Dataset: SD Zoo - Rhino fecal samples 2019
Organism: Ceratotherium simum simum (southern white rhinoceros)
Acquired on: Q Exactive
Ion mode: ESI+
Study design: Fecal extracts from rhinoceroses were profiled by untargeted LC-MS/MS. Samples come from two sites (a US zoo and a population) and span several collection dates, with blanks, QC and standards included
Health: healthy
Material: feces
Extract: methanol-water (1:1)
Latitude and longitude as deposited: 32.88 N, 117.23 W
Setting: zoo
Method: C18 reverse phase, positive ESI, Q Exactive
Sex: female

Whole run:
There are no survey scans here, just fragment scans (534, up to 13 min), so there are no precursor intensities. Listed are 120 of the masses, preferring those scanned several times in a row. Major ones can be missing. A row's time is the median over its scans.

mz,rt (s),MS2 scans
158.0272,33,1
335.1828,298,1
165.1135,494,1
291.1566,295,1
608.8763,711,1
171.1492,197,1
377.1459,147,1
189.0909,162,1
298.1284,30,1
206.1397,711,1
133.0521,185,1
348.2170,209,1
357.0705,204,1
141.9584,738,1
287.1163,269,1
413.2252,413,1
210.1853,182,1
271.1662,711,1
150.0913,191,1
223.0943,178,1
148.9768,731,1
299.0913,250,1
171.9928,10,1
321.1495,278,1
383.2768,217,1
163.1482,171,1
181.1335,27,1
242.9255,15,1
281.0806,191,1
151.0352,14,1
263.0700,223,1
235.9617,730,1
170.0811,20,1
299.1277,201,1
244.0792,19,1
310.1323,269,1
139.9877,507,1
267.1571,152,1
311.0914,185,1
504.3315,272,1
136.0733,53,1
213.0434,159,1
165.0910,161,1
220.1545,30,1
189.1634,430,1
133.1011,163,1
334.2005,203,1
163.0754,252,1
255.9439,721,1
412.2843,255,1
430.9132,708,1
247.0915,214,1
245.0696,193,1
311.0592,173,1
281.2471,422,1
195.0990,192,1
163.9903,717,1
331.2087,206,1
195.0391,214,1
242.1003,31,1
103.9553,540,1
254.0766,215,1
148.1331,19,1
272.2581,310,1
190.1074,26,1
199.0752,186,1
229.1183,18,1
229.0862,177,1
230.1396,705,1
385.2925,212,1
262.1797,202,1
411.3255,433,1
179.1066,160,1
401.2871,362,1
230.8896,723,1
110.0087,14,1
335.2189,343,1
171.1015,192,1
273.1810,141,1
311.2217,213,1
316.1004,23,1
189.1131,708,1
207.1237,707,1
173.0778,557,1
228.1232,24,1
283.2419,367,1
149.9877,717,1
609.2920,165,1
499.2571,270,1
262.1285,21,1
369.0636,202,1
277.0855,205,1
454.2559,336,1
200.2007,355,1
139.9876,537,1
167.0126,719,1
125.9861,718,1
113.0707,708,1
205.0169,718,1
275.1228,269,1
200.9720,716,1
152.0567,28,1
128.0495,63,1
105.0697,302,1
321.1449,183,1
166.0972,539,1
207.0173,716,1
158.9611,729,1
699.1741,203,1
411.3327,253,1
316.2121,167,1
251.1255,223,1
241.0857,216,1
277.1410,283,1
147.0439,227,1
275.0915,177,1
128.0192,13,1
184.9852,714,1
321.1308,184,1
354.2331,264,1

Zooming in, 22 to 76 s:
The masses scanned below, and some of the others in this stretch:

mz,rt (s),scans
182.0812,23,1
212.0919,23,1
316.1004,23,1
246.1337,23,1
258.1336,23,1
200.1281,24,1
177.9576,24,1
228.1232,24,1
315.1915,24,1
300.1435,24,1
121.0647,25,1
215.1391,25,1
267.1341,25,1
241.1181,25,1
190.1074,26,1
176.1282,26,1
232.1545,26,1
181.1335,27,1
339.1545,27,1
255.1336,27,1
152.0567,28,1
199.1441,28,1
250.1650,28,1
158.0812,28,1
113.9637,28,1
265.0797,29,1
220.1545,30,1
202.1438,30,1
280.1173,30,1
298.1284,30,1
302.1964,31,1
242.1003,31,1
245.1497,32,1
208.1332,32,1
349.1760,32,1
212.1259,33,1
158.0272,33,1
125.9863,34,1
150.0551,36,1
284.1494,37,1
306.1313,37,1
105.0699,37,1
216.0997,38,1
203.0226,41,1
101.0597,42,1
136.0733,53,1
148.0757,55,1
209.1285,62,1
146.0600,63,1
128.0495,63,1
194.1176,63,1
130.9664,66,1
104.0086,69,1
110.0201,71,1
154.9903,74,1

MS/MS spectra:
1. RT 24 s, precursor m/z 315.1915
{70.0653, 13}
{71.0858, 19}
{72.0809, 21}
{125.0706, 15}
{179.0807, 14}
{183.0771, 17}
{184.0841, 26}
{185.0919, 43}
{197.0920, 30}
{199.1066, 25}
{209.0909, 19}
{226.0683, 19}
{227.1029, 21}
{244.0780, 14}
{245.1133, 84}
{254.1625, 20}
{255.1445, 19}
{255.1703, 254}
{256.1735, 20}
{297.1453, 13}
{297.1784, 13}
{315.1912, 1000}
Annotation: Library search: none. Candidate ion formulas, none certain: C15H27N2O5+ 0.85. Top candidate: [M+H]+ of C15H26N2O5. Under C15H27N2O5+: peaks explained: 255.1703 C13H23N2O3+, 245.1133 C10H17N2O5+, 227.1029 C10H15N2O4+, 197.0920 C9H13N2O3+, 185.0919 C8H13N2O3+, 183.0771 C8H11N2O3+, 125.0706 C6H9N2O+, 72.0809 C4H10N+, 71.0858 C5H11+, 70.0653 C4H8N+. Precursor loses C2H4O2 to 255.1703.

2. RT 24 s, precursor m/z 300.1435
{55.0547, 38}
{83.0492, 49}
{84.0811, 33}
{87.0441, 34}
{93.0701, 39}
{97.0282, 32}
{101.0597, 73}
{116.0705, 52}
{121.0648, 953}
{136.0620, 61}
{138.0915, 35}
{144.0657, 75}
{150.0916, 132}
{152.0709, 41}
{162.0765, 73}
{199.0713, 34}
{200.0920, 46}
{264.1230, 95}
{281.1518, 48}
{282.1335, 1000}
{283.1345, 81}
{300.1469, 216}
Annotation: Likely formula C14H21NO6 ([M+H]+, ion C14H22NO6+). (p = 0.95).
Structure candidates for C14H21NO6 [M+H]+, most likely first: Oc1ccc(CCNCC2(O)OCC(O)C(O)C2O)cc1 (in silico): 6% | OCC1OC(O)(CNCCc2ccc(O)cc2)C(O)C1O (in silico): 5% | not listed: 89%
Annotated peaks: 83.0492 C5H7O+ | 101.0597 C5H9O2+ | 116.0705 C5H10NO2+ | 121.0648 C8H9O+ | 144.0657 C6H10NO3+ | 150.0916 C9H12NO+ | 152.0709 C8H10NO2+ | 162.0765 C6H12NO4+ | 200.0920 C9H14NO4+ | 264.1230 C14H18NO4+ | 282.1335 C14H20NO5+ | 300.1469 C14H22NO6+ (precursor)

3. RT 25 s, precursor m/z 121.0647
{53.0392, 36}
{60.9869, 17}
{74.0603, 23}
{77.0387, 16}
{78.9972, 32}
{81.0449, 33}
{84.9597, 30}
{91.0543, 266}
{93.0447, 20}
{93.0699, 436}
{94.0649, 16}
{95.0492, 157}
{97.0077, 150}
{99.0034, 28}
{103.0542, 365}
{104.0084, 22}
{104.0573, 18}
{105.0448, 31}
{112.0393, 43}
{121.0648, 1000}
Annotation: The ion is C8H9O+. (p = 1.00).
Annotated peaks: 53.0392 C4H5+ | 91.0543 C7H7+ | 93.0699 C7H9+ | 95.0492 C6H7O+ | 103.0542 C8H7+ | 121.0648 C8H9O+ (precursor)

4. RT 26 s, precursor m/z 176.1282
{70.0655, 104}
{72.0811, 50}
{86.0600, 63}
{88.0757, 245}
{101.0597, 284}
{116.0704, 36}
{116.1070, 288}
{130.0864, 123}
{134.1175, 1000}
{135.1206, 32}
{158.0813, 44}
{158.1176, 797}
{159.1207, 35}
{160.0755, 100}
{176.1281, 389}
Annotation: Likely formula C8H17NO3 ([M+H]+, ion C8H18NO3+). (p = 0.98).
Structure candidates for C8H17NO3 [M+H]+, most likely first: N,N-bis(3-hydroxypropyl)acetamide, CC(=O)N(CCCO)CCCO: 32% | not listed: 68%
Annotated peaks: 70.0655 C4H8N+ | 72.0811 C4H10N+ | 86.0600 C4H8NO+ | 88.0757 C4H10NO+ | 101.0597 C5H9O2+ | 116.1070 C6H14NO+ | 130.0864 C6H12NO2+ | 134.1175 C6H16NO2+ | 158.1176 C8H16NO2+ | 176.1281 C8H18NO3+ (precursor)

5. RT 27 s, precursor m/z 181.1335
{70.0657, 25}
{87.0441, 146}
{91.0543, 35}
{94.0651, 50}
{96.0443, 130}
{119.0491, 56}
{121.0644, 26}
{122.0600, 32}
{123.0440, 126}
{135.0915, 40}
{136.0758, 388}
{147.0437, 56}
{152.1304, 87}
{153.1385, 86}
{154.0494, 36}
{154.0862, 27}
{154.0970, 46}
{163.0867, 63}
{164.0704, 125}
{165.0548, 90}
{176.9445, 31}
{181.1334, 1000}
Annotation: Best ion formula, uncertain: C10H17N2O+. (p = 0.78).
Annotated peaks: 70.0657 C4H8N+ | 91.0543 C7H7+ | 94.0651 C6H8N+ | 96.0443 C5H6NO+ | 121.0644 C8H9O+ | 122.0600 C7H8NO+ | 135.0915 C8H11N2+ | 136.0758 C8H10NO+ | 153.1385 C9H17N2+ | 181.1334 C10H17N2O+ (precursor)

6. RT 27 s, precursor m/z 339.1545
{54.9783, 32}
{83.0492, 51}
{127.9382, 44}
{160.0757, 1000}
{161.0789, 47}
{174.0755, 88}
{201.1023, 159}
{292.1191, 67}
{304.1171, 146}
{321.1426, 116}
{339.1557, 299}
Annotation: Likely formula C16H22N2O6 ([M+H]+, ion C16H23N2O6+). (p = 0.98).
Structure candidates for C16H22N2O6 [M+H]+, most likely first: Oc1ccc2[nH]cc(CCNCC3(O)OCC(O)C(O)C3O)c2c1: 11% | OCC1OC(O)C(NCCc2c[nH]c3ccc(O)cc23)C(O)C1O (in silico): 4% | OCC1OC(NCCc2c[nH]c3ccc(O)cc23)C(O)C(O)C1O (in silico): 4% | not listed: 81%
Annotated peaks: 83.0492 C5H7O+ | 160.0757 C10H10NO+ | 174.0755 C7H12NO4+ | 201.1023 C12H13N2O+ | 304.1171 C16H18NO5+ | 339.1557 C16H23N2O6+ (precursor)

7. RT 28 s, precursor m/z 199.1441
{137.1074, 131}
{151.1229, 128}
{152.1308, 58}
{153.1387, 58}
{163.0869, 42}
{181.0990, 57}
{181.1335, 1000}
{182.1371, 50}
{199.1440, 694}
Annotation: The ion is C10H19N2O2+. (p = 0.98).
Annotated peaks: 137.1074 C8H13N2+ | 151.1229 C9H15N2+ | 153.1387 C9H17N2+ | 181.1335 C10H17N2O+ | 199.1440 C10H19N2O2+ (precursor)

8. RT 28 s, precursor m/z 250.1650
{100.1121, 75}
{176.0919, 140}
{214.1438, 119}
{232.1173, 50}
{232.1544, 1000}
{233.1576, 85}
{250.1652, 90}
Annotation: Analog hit: *NC(C=O)C(O)C(O)C(O)CO with * = one 10:1 alkyl chain | [M+H]+ | delta -68.0626 | -C5H8. That gives C11H23NO5 ([M+H]+). The formula is firmer than the structure.
Annotated peaks: 100.1121 C6H14N+ | 176.0919 C7H14NO4+ | 214.1438 C11H20NO3+ | 232.1544 C11H22NO4+ | 250.1652 C11H24NO5+ (precursor)

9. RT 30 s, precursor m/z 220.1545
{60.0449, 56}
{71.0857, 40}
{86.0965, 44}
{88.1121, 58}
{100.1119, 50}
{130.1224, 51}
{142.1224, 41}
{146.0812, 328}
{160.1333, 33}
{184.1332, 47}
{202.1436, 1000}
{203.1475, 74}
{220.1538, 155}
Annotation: Likely formula C10H21NO4 ([M+H]+, ion C10H22NO4+). (p = 0.98).
Annotated peaks: 60.0449 C2H6NO+ | 71.0857 C5H11+ | 86.0965 C5H12N+ | 88.1121 C5H14N+ | 100.1119 C6H14N+ | 130.1224 C7H16NO+ | 142.1224 C8H16NO+ | 146.0812 C6H12NO3+ | 184.1332 C10H18NO2+ | 202.1436 C10H20NO3+ | 220.1538 C10H22NO4+ (precursor)

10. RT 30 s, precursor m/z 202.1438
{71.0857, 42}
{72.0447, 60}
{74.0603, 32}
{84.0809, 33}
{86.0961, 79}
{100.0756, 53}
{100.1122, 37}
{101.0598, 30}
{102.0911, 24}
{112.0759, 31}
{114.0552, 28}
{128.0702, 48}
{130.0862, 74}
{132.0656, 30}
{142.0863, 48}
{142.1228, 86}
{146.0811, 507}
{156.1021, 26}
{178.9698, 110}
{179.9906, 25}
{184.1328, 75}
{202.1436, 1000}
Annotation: Appears at about the same time as scan 9, and the two masses fit one molecule, C10H21NO4, as [M+H]+ there and [M+H-H2O]+ here. That would make the ion C10H20NO3+.
Annotated peaks: 71.0857 C5H11+ | 72.0447 C3H6NO+ | 74.0603 C3H8NO+ | 84.0809 C5H10N+ | 86.0961 C5H12N+ | 100.0756 C5H10NO+ | 100.1122 C6H14N+ | 101.0598 C5H9O2+ | 102.0911 C5H12NO+ | 112.0759 C6H10NO+ | 114.0552 C5H8NO2+ | 128.0702 C6H10NO2+ | 130.0862 C6H12NO2+ | 132.0656 C5H10NO3+ | 142.0863 C7H12NO2+ | 142.1228 C8H16NO+ | 146.0811 C6H12NO3+ | 156.1021 C8H14NO2+ | 184.1328 C10H18NO2+ | 202.1436 C10H20NO3+ (precursor)

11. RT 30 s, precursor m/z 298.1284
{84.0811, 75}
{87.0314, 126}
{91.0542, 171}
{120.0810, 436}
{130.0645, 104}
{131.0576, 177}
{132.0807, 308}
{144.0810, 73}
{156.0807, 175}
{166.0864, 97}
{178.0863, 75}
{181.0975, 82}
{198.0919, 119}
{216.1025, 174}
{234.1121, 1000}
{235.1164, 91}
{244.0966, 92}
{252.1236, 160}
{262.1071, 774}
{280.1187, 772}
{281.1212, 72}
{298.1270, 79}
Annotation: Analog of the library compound (O=CC(NC(Cc1ccccc1)C(=O)O)C(O)C(O)C(O)CO); mass difference -30.0106, -CH2O. Likely C14H19NO6, observed as [M+H]+. Treat the relationship as a lead only.
Annotated peaks: 91.0542 C7H7+ | 120.0810 C8H10N+ | 130.0645 C9H8N+ | 132.0807 C9H10N+ | 144.0810 C10H10N+ | 156.0807 C11H10N+ | 166.0864 C9H12NO2+ | 178.0863 C10H12NO2+ | 198.0919 C13H12NO+ | 216.1025 C13H14NO2+ | 234.1121 C13H16NO3+ | 244.0966 C14H14NO3+ | 252.1236 C13H18NO4+ | 262.1071 C14H16NO4+ | 280.1187 C14H18NO5+ | 298.1270 C14H20NO6+ (precursor)

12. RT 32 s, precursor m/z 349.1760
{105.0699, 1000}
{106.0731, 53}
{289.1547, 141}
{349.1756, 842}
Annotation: Best ion formula, uncertain: C18H25N2O5+. (p = 0.50).
Annotated peaks: 105.0699 C8H9+ | 289.1547 C16H21N2O3+ | 349.1756 C18H25N2O5+ (precursor)

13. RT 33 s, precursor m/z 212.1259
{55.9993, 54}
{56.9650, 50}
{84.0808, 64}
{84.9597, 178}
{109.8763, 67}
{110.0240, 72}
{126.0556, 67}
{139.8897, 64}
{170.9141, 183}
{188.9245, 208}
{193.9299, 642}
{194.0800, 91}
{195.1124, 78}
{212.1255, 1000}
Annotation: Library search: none. Formula: undetermined. Fragments with one fitting formula: 84.0808 C5H10N+.

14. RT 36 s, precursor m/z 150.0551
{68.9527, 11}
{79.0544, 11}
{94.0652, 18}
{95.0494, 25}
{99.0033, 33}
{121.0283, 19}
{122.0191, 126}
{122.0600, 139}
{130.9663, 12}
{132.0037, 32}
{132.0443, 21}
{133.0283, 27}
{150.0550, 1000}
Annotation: The ion is C8H8NO2+. (p = 0.93).
Annotated peaks: 79.0544 C6H7+ | 94.0652 C6H8N+ | 95.0494 C6H7O+ | 121.0283 C7H5O2+ | 122.0600 C7H8NO+ | 132.0443 C8H6NO+ | 133.0283 C8H5O2+ | 150.0550 C8H8NO2+ (precursor)

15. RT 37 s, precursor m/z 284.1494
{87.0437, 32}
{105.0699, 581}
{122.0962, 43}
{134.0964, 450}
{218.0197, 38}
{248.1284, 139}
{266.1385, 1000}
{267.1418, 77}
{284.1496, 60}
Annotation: Likely formula C14H21NO5 ([M+H]+, ion C14H22NO5+). (p = 0.99).
Structure candidates for C14H21NO5 [M+H]+, most likely first: 3,4,5,6-tetrahydroxy-2-(2-phenylethylamino)hexanal, O=CC(NCCc1ccccc1)C(O)C(O)C(O)CO: 14% | OCC1OC(O)(CNCCc2ccccc2)C(O)C1O (in silico): 5% | OC1COC(O)(CNCCc2ccccc2)C(O)C1O (in silico): 5% | OCC1(O)OC(CNCCc2ccccc2)C(O)C1O: 3% | not listed: 73%
Annotated peaks: 105.0699 C8H9+ | 122.0962 C8H12N+ | 134.0964 C9H12N+ | 248.1284 C14H18NO3+ | 266.1385 C14H20NO4+ | 284.1496 C14H22NO5+ (precursor)

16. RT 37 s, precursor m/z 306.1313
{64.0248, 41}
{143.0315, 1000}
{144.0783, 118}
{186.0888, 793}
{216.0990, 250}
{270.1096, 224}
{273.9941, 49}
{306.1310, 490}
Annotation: Elutes with scan 15, and together they fit one molecule, C14H21NO5, as [M+H]+ there and [M+Na]+ here. The ion is then C14H21NNaO5+.
Structure candidates for C14H21NO5 [M+Na]+, most likely first: 3,4,5,6-tetrahydroxy-2-(2-phenylethylamino)hexanal, O=CC(NCCc1ccccc1)C(O)C(O)C(O)CO: 17% | not listed: 83%
Annotated peaks: 143.0315 C4H8NaO4+ | 144.0783 C8H11NNa+ | 186.0888 C10H13NNaO+ | 216.0990 C11H15NNaO2+ | 306.1310 C14H21NNaO5+ (precursor)

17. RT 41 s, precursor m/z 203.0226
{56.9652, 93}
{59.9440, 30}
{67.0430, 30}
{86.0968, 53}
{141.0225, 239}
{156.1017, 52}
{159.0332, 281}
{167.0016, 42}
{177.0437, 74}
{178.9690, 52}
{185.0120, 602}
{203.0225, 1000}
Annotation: Likely calcium adduct ion: CaC6H11O5+. (p = 0.80)

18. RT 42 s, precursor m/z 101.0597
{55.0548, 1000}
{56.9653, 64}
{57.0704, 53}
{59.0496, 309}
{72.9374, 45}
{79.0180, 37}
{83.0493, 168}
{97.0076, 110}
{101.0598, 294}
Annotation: [M+H]+ of C5H8O2; best candidate, uncertain: 5-valerolactone, O=C1CCCCO1. (p = 0.64). Class: Lactones.
Structure candidates for C5H8O2 [M+H]+, most likely first: 5-valerolactone, O=C1CCCCO1: 64% | Gamma-Valerolactone, CC1CCC(=O)O1: 5% | not listed: 31%
Annotated peaks: 55.0548 C4H7+ | 57.0704 C4H9+ | 59.0496 C3H7O+ | 83.0493 C5H7O+ | 101.0598 C5H9O2+ (precursor)

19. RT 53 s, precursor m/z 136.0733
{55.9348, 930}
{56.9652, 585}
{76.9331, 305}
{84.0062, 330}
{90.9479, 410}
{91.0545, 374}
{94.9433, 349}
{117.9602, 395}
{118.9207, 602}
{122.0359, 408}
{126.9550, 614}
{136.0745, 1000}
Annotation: Likely inorganic or metal-containing ion. A better scan would help confirm this. (p = 0.78)

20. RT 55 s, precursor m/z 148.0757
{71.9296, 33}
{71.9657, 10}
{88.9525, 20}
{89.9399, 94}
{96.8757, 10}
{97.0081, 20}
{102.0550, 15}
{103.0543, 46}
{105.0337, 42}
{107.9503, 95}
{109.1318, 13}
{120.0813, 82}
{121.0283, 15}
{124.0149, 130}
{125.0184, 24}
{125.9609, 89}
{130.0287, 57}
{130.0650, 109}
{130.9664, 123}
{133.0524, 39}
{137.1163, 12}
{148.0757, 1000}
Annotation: Likely formula C9H9NO ([M+H]+, ion C9H10NO+).

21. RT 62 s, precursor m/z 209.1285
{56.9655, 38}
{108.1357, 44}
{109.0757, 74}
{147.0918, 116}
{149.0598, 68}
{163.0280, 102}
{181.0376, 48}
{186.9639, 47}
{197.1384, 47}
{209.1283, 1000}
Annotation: Best ion formula, uncertain: C11H17N2O2+.

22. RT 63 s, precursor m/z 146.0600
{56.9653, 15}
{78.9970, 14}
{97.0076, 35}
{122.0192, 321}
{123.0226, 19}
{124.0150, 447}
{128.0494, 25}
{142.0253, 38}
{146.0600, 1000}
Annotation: The ion is C9H8NO+.

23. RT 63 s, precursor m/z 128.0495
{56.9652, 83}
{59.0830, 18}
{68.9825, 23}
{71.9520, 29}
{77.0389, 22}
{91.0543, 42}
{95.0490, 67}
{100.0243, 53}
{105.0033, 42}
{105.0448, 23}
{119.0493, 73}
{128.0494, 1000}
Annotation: The ion is C9H6N+. This ion alone may not settle the call.

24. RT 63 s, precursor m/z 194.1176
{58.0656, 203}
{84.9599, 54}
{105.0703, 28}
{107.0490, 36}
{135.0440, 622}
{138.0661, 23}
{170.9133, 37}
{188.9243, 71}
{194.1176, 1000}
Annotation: [M]+ of C11H16NO2; best candidate, uncertain: (4-carboxyphenyl)methyl-trimethylazanium, C[N+](C)(C)Cc1ccc(C(=O)O)cc1. (p = 0.56).
Structure candidates for C11H16NO2 [M]+, most likely first: (4-carboxyphenyl)methyl-trimethylazanium, C[N+](C)(C)Cc1ccc(C(=O)O)cc1: 56% | (3-carboxyphenyl)methyl-trimethylazanium, C[N+](C)(C)Cc1cccc(C(=O)O)c1: 6% | not listed: 38%
Annotated peaks: 58.0656 C3H8N+ | 105.0703 C8H9+ | 107.0490 C7H7O+ | 135.0440 C8H7O2+ | 194.1176 C11H16NO2+ (precursor)

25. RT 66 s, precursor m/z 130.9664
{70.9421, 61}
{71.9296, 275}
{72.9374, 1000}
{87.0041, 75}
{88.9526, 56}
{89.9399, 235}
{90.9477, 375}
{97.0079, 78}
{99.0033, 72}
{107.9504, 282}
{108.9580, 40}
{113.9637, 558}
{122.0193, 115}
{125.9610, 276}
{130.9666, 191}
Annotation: Likely inorganic or metal-containing ion. (p = 0.80)

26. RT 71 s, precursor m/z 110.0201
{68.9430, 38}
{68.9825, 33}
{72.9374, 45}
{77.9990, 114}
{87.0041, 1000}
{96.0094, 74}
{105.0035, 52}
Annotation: Likely inorganic or metal-containing ion. (p = 0.92)

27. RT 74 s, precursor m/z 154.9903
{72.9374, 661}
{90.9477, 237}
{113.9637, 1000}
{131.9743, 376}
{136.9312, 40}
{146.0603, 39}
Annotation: Likely inorganic or metal-containing ion. (p = 0.80)

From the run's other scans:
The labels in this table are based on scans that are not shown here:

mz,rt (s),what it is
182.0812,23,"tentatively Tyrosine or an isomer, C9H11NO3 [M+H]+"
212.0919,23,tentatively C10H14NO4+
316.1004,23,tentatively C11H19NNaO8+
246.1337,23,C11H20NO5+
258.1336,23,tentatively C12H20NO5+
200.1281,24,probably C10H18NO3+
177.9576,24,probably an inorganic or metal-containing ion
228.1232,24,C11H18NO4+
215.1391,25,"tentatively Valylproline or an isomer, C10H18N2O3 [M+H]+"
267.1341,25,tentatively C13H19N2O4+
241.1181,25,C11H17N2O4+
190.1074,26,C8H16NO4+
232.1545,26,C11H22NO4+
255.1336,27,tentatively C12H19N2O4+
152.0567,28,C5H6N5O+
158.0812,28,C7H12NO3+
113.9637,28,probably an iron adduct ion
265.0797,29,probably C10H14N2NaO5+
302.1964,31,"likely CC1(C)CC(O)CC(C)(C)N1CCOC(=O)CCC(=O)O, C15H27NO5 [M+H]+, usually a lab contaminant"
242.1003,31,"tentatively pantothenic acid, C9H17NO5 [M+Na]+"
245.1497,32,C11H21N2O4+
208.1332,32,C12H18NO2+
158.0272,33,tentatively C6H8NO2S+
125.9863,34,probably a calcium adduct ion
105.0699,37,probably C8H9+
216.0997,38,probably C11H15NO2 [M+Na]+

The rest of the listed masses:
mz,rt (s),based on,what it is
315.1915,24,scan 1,unassigned
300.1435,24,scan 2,probably C14H21NO6 [M+H]+
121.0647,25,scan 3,C8H9O+
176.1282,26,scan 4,probably C8H17NO3 [M+H]+
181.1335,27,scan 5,tentatively C10H17N2O+
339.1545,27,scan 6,probably C16H22N2O6 [M+H]+
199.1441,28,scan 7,C10H19N2O2+
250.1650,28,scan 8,probably C11H23NO5 [M+H]+
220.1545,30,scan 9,probably C10H21NO4 [M+H]+
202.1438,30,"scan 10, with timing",probably [M+H-H2O]+ of the molecule that gives 220.1545 (C10H21NO4)
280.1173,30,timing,probably [M+H-H2O]+ of the molecule that gives 298.1284 (C14H19NO6)
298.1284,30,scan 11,probably C14H19NO6 [M+H]+
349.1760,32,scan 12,tentatively C18H25N2O5+
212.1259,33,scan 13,unassigned
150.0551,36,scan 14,C8H8NO2+
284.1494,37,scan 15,probably C14H21NO5 [M+H]+
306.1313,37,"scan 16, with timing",probably [M+Na]+ of the molecule that gives 284.1494 (C14H21NO5)
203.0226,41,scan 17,probably a calcium adduct ion
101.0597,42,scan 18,"tentatively 5-valerolactone, C5H8O2 [M+H]+"
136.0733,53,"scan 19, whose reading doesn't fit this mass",unassigned
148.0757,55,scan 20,probably C9H9NO [M+H]+
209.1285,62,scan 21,tentatively C11H17N2O2+
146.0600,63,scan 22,probably C9H8NO+
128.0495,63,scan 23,probably C9H6N+
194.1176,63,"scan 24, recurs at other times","tentatively (4-carboxyphenyl)methyl-trimethylazanium, C11H16NO2 [M]+, usually a lab contaminant (perhaps background, or a peak's tail)"
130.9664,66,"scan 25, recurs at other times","probably an inorganic or metal-containing ion (perhaps background, or a peak's tail)"
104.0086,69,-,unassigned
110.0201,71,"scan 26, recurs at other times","probably an inorganic or metal-containing ion (perhaps background, or a peak's tail)"
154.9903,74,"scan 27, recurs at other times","probably an inorganic or metal-containing ion (perhaps background, or a peak's tail)"

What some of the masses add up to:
- At 30 s, 2 masses probably come from one molecule, C10H21NO4: 220.1545 [M+H]+ and 202.1438 [M+H-H2O]+.
- At 30 s, 2 masses probably come from one molecule, C14H19NO6: 298.1284 [M+H]+ and 280.1173 [M+H-H2O]+.
- At 37 s, 2 masses probably come from one molecule, C14H21NO5: 284.1494 [M+H]+ and 306.1313 [M+Na]+.